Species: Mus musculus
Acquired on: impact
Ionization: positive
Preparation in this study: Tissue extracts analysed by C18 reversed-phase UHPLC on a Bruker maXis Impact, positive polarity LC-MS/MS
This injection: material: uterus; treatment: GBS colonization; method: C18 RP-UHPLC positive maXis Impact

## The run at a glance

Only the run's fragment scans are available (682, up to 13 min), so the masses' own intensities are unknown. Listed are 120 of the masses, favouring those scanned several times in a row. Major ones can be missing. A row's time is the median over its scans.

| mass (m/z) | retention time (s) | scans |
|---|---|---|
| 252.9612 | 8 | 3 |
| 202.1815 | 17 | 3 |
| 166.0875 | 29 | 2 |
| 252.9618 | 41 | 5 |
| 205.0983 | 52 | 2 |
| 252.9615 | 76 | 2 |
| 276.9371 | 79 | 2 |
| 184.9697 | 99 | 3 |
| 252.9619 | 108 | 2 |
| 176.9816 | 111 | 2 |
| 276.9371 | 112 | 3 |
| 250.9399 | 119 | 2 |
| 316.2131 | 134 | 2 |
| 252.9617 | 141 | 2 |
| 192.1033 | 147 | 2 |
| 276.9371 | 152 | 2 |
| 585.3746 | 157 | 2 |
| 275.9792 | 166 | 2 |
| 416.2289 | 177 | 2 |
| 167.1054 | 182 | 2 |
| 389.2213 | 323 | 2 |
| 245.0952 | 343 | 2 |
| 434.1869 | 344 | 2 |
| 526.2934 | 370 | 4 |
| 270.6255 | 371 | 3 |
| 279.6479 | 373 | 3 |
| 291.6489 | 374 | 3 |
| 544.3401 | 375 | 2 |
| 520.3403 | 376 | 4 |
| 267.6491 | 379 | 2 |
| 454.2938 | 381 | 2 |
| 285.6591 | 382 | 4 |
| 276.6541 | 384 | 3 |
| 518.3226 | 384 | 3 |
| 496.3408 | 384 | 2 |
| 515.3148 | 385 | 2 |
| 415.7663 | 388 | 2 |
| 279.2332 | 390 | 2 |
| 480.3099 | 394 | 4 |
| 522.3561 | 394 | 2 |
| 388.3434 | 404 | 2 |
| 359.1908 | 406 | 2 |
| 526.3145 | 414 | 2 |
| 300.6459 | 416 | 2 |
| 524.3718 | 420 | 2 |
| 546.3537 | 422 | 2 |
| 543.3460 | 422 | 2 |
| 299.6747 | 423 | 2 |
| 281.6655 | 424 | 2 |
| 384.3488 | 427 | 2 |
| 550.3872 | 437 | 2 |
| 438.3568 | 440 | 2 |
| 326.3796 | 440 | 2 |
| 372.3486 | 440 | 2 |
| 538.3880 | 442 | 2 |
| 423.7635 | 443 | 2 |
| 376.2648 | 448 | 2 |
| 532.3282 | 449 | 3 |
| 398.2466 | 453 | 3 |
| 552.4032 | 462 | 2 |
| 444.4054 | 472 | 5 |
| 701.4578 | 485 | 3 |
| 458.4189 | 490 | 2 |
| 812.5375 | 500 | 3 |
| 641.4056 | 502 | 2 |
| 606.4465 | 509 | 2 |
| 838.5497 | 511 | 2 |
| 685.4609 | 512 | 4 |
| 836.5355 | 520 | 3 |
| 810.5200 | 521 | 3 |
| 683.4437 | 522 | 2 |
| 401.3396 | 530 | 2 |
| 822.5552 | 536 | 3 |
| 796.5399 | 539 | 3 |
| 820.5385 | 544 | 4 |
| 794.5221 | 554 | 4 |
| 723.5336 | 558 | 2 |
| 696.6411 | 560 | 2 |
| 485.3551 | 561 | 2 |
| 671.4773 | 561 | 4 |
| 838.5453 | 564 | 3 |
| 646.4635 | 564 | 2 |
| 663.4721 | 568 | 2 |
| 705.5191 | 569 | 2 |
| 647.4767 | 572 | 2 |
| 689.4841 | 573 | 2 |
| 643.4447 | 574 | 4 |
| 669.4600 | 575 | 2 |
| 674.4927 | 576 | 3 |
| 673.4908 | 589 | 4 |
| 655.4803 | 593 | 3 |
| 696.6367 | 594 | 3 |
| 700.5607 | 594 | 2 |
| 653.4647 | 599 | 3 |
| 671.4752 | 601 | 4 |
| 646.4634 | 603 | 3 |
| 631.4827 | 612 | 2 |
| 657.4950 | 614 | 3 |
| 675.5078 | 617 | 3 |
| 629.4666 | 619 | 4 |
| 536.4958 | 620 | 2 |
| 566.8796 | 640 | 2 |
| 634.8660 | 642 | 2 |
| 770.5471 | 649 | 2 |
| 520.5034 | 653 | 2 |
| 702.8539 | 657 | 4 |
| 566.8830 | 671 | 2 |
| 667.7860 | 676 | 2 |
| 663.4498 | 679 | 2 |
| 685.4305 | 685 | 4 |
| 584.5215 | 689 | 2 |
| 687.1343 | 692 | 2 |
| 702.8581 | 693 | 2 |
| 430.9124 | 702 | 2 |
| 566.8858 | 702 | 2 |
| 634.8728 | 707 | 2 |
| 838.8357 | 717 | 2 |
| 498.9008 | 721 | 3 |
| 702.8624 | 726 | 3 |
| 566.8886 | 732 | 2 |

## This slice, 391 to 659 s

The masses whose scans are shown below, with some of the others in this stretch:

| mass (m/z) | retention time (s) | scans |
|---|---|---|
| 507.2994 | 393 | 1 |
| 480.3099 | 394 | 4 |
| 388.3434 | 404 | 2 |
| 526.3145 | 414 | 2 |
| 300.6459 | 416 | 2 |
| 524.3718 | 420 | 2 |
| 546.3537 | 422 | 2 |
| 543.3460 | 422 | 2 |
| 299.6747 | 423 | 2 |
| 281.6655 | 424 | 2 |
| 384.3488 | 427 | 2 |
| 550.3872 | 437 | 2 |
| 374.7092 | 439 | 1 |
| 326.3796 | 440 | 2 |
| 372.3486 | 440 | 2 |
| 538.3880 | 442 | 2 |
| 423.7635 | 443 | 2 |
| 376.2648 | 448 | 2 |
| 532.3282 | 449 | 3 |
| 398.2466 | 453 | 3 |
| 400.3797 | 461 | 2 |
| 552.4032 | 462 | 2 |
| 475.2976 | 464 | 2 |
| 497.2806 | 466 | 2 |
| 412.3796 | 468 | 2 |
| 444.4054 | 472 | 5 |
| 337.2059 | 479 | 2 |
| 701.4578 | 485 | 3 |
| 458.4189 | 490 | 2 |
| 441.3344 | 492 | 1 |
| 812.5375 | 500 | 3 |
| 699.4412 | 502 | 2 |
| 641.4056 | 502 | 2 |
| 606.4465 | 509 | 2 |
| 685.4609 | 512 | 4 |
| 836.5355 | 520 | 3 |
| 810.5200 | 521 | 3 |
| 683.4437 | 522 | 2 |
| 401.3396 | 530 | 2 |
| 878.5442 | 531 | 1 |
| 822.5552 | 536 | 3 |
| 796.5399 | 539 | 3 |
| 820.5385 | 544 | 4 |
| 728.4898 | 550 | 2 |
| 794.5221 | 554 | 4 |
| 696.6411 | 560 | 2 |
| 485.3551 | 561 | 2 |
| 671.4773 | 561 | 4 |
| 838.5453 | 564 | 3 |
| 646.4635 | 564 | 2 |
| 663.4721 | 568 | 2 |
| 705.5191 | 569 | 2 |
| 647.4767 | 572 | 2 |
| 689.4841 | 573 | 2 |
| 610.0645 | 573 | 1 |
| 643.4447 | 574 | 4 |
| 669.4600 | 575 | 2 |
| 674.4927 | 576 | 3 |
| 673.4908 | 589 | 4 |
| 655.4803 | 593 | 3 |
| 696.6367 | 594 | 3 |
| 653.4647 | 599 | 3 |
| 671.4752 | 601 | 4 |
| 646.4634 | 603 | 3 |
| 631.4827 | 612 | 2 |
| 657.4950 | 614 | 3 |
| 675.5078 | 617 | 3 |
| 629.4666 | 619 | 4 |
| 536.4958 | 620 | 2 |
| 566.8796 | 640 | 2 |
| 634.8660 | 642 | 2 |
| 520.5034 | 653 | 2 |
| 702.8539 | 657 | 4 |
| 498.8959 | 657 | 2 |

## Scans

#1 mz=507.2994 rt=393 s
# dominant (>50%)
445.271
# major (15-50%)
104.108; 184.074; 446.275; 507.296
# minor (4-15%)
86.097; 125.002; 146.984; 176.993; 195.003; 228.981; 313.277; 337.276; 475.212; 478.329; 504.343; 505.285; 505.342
Fragments with one fitting formula: 104.108 C5H14NO+, 86.097 C5H12N+. Often a marker: 104.108 (choline); isomers are possible. No confident formula. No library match.

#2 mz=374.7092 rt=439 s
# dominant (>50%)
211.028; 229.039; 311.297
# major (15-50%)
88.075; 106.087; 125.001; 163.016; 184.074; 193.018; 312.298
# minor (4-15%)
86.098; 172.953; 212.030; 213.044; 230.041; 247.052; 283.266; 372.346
Fragments with one fitting formula: 106.087 C4H12NO2+, 86.098 C5H12N+. No confident formula. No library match.

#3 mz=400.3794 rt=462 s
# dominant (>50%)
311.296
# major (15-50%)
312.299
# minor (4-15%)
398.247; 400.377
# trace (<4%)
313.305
Tentative composition C24H50NO3+. A better scan would help confirm this. Confidence 0.84.
Possible structures for C24H50NO3 [M]+ (probability):
2-hydroxyethyl-dimethyl-(2-octadecanoyloxyethyl)azanium, CCCCCCCCCCCCCCCCCC(=O)OCC[N+](C)(C)CCO 33%
not listed 67%
Peak assignments:
311.296 C20H39O2+
400.377 C24H50NO3+ (precursor)

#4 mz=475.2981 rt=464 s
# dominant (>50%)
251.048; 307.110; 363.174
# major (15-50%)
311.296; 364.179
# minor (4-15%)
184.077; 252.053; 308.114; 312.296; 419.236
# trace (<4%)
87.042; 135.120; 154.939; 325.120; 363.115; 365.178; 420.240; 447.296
Likely formula C28H43O4P ([M+H]+, ion C28H44O4P+). Confidence 0.89. Class: Organic phosphoric acids and derivatives.
Peak assignments:
251.048 C12H12O4P+
307.110 C16H20O4P+
363.174 C20H28O4P+
419.236 C24H36O4P+

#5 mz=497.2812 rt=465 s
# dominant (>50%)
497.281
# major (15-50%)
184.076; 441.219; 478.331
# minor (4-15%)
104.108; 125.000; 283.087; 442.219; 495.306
Appears at about the same time as scan 4, and the two masses fit one molecule, C28H43O4P, as [M+H]+ there and [M+Na]+ here. From this scan alone: Neutral losses: C4H8 to 441.219. Fragments with one fitting formula: 104.108 C5H14NO+. No confident formula. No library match.

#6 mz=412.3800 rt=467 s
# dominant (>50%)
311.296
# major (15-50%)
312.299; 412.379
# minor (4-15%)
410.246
Tentative composition C25H50NO3+. Confidence 0.74.
Possible structures for C25H50NO3 [M]+ (probability):
2-(4-methylmorpholin-4-ium-4-yl)ethyl octadecanoate, CCCCCCCCCCCCCCCCCC(=O)OCC[N+]1(C)CCOCC1 24%
not listed 76%
Peak assignments:
311.296 C20H39O2+
412.379 C25H50NO3+ (precursor)

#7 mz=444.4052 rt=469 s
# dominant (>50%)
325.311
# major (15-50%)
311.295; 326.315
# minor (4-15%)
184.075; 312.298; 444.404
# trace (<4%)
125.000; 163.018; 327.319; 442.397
Tentative composition C26H54NO4+. Confidence 0.52.
Peak assignments:
311.295 C20H39O2+
325.311 C21H41O2+

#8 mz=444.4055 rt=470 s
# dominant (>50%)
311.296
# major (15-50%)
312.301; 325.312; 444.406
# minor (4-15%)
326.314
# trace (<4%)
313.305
Tentative composition C26H54NO4+. Confidence 0.68.
Possible structures for C26H54NO4 [M]+ (probability):
CCCCCCCCCCCCCCCCCC(=O)OCC[N+](C)(C)CCOCCO (in silico) 11%
not listed 89%
Peak assignments:
311.296 C20H39O2+
325.312 C21H41O2+
444.406 C26H54NO4+ (precursor)

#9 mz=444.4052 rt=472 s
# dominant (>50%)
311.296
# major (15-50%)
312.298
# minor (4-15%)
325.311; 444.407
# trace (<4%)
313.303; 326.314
Tentative composition C26H54NO4+. Confidence 0.68.
Possible structures for C26H54NO4 [M]+ (probability):
CCCCCCCCCCCCCCCCCC(=O)OCC[N+](C)(C)CCOCCO (in silico) 11%
not listed 89%
Peak assignments:
311.296 C20H39O2+
325.311 C21H41O2+
444.407 C26H54NO4+ (precursor)

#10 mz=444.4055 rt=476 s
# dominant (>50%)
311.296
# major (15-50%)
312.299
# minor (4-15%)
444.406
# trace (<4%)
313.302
Tentative composition C26H54NO4+. Confidence 0.68.
Possible structures for C26H54NO4 [M]+ (probability):
CCCCCCCCCCCCCCCCCC(=O)OCC[N+](C)(C)CCOCCO (in silico) 11%
not listed 89%
Peak assignments:
311.296 C20H39O2+
444.406 C26H54NO4+ (precursor)

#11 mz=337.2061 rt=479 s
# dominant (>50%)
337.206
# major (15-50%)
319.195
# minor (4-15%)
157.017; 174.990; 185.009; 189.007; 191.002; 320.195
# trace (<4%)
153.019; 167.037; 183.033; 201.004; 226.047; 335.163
Tentative composition C19H30ClN2O+. A better scan would help confirm this.

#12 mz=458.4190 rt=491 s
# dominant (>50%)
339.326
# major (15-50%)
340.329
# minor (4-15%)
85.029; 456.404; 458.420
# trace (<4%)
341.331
Fragments with one fitting formula: 85.029 C4H5O2+. Ranked ion formulas (unconfirmed): C27H56NO4+, score 0.17. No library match.

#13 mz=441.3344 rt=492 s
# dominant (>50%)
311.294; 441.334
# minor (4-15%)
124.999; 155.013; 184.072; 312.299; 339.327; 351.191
Ranked ion formulas (unconfirmed): C24H45N2O5+, score 0.10. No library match.

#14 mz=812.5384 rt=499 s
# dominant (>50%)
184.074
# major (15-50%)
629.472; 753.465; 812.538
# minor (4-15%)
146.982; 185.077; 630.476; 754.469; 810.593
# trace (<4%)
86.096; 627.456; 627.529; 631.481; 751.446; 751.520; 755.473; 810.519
Tentative composition C42H80NNaO10P+. Confidence 0.62. Class: Glycerophospholipids.
Peak assignments:
146.982 C2H5NaO4P+
812.538 C42H80NNaO10P+ (precursor)

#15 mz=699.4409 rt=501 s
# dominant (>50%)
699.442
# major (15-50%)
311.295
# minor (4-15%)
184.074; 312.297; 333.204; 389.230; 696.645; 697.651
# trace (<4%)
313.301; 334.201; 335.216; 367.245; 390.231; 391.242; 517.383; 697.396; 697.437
No confident formula. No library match.

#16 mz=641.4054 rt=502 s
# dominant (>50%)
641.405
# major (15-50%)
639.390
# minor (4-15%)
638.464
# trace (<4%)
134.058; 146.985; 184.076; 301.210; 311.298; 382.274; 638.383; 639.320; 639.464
Tentative composition C36H58NaO8+. A better scan would help confirm this.

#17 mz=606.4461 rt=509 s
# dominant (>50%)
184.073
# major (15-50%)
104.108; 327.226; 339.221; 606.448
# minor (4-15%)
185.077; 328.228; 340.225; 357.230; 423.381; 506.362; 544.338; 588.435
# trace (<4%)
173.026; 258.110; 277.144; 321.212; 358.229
Likely the lipid LPC 24:1 (C32H64NO7P, [M+H]+). Confidence 0.78.
Peak assignments:
104.108 C5H14NO+
506.362 C26H53NO6P+
606.448 C32H65NO7P+ (precursor)

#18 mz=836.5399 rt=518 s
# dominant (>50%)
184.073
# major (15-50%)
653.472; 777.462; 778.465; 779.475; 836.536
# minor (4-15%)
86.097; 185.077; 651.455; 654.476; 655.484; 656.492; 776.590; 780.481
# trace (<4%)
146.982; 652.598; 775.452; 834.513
Tentative composition C46H79NO10P+. A better scan would help confirm this. Confidence 0.70.
Peak assignments:
86.097 C5H12N+
653.472 C41H66O4P+
779.475 C42H70NO10P+•

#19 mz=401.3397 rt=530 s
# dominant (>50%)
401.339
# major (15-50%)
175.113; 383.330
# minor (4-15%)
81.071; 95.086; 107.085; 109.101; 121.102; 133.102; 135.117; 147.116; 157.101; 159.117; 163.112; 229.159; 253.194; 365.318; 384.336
Neutral losses: H2O to 383.330. Fragments with one fitting formula: 135.117 C10H15+, 133.102 C10H13+, 121.102 C9H13+, 109.101 C8H13+, 95.086 C7H11+, 81.071 C6H9+. Ranked ion formulas (unconfirmed): C22H45N2O4+, score 0.21. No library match.

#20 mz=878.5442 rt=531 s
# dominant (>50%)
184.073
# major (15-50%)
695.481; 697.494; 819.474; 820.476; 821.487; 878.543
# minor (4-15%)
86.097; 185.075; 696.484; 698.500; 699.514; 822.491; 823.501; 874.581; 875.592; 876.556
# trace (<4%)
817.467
Neutral losses: C3H9N to 819.474. Fragments with one fitting formula: 86.097 C5H12N+. No confident formula. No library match.

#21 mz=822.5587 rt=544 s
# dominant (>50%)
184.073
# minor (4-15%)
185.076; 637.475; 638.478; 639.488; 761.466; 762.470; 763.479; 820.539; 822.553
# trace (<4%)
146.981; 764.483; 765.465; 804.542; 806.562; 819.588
Tentative composition C44H80NNaO9P+. What was isolated is the M+2 isotope of that ion. Confidence 0.67.

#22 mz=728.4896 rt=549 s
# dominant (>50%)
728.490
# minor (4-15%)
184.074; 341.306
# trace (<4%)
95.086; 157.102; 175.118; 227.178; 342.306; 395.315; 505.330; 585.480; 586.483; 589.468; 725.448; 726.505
Tentative composition C39H71NO9P+. A better scan would help confirm this. Confidence 0.67.
Peak assignments:
95.086 C7H11+
157.102 C12H13+
184.074 C5H15NO4P+
341.306 C21H41O3+
505.330 C26H50O7P+
728.490 C39H71NO9P+ (precursor)

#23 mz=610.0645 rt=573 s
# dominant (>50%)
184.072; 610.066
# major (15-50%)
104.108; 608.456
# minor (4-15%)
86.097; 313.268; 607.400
Fragments with one fitting formula: 104.108 C5H14NO+, 86.097 C5H12N+. Often a marker: 104.108 (choline); isomers are possible. No confident formula. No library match.

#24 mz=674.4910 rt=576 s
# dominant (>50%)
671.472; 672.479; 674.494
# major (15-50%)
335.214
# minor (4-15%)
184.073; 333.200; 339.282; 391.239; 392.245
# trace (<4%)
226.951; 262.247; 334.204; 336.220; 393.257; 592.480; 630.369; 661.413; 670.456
Ranked ion formulas (unconfirmed): C40H69NO5P+, score 0.16. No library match.

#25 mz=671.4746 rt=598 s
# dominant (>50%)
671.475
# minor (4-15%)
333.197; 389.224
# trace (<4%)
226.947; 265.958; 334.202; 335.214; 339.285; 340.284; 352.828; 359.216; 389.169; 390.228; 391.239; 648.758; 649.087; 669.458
Ranked ion formulas (unconfirmed): C34H69N2NaO7P+, score 0.21. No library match.

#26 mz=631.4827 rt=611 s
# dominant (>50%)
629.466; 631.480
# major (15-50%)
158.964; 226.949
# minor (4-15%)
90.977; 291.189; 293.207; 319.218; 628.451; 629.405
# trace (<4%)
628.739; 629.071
Tentative composition C37H66NaO6+. What was isolated is the M+2 isotope of that ion.

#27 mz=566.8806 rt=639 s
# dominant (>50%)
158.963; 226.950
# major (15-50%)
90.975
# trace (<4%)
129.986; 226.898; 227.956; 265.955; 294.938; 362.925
Likely inorganic or metal-containing ion. Confidence 0.80.

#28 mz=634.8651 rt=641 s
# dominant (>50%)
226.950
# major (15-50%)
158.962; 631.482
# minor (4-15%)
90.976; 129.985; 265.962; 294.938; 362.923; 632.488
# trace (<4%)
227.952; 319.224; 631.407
Likely inorganic or metal-containing ion. Confidence 0.80.

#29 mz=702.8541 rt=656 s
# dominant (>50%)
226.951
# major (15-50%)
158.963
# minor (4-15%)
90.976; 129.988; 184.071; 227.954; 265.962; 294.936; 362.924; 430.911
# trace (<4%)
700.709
Probably not a sample metabolite as such: salt cluster ion, C7H14O21P2Na9+. Confidence 0.82.

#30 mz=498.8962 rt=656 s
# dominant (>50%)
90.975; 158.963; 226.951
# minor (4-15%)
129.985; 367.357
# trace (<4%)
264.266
Likely inorganic or metal-containing ion. Confidence 0.80.

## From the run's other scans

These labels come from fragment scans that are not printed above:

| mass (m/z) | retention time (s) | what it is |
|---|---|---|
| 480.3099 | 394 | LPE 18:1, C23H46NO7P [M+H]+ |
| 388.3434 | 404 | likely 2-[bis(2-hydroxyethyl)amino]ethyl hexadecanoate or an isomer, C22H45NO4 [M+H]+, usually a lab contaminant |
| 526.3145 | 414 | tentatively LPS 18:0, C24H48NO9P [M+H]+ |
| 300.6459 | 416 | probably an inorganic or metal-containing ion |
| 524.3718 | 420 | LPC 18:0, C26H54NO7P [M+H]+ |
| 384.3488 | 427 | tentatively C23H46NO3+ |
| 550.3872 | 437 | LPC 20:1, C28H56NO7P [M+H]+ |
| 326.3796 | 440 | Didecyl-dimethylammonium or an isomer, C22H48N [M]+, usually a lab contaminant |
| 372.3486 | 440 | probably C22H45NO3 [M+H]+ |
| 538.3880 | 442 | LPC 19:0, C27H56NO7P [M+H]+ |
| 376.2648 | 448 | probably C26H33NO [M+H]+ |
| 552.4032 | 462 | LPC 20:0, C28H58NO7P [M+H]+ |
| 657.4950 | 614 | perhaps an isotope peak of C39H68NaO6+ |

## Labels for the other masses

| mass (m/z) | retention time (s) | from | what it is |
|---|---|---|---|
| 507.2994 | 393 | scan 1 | unknown |
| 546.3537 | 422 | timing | probably [M+Na]+ of the molecule that gives 524.3718 (LPC 18:0) |
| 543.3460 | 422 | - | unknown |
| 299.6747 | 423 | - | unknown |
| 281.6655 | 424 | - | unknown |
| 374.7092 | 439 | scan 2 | unknown |
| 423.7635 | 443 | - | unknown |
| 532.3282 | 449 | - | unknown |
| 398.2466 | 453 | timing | probably [M+Na]+ of the molecule that gives 376.2648 (C26H33NO) |
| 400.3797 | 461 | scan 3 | tentatively C24H50NO3+ |
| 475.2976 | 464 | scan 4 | probably C28H43O4P [M+H]+ |
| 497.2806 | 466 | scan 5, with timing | probably [M+Na]+ of the molecule that gives 475.2976 (C28H43O4P) |
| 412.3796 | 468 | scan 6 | tentatively C25H50NO3+ |
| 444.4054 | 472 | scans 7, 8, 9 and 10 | tentatively C26H54NO4+ |
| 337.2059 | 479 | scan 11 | tentatively C19H30ClN2O+ |
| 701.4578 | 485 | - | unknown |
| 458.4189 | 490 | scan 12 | unknown |
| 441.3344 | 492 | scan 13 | unknown |
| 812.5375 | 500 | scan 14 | tentatively C42H80NNaO10P+ |
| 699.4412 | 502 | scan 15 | unknown |
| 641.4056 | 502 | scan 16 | tentatively C36H58NaO8+ |
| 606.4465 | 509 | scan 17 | likely LPC 24:1, C32H64NO7P [M+H]+ |
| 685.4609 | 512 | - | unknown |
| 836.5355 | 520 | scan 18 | tentatively C46H79NO10P+ |
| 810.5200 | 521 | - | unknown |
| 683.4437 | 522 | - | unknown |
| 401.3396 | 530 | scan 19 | unknown |
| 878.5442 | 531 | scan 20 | unknown |
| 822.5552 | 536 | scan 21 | perhaps an isotope peak of C44H80NNaO9P+ |
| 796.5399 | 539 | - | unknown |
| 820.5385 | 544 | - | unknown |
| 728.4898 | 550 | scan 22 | tentatively C39H71NO9P+ |
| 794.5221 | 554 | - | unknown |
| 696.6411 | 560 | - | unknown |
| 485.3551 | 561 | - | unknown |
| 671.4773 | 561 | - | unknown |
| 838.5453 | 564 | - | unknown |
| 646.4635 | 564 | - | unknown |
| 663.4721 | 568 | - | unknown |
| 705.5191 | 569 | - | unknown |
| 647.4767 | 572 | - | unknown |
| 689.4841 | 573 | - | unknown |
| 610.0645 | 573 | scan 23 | unknown |
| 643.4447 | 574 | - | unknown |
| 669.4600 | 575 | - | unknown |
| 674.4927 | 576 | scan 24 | unknown |
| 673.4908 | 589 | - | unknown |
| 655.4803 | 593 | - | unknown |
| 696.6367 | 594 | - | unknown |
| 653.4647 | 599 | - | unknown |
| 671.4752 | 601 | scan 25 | unknown |
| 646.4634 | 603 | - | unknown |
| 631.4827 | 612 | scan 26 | perhaps an isotope peak of C37H66NaO6+ |
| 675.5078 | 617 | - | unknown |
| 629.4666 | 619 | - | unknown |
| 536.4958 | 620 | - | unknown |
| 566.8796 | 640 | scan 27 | probably an inorganic or metal-containing ion |
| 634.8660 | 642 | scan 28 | probably an inorganic or metal-containing ion |
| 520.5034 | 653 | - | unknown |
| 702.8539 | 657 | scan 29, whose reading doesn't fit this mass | unknown |
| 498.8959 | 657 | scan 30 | probably an inorganic or metal-containing ion |

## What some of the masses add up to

- At 420 s, 2 masses probably come from one molecule, LPC 18:0 (C26H54NO7P): 524.3718 [M+H]+ and 546.3537 [M+Na]+.
- At 448 s, 2 masses probably come from one molecule, C26H33NO: 376.2648 [M+H]+ and 398.2466 [M+Na]+.
- At 464 s, 2 masses probably come from one molecule, C28H43O4P: 475.2976 [M+H]+ and 497.2806 [M+Na]+.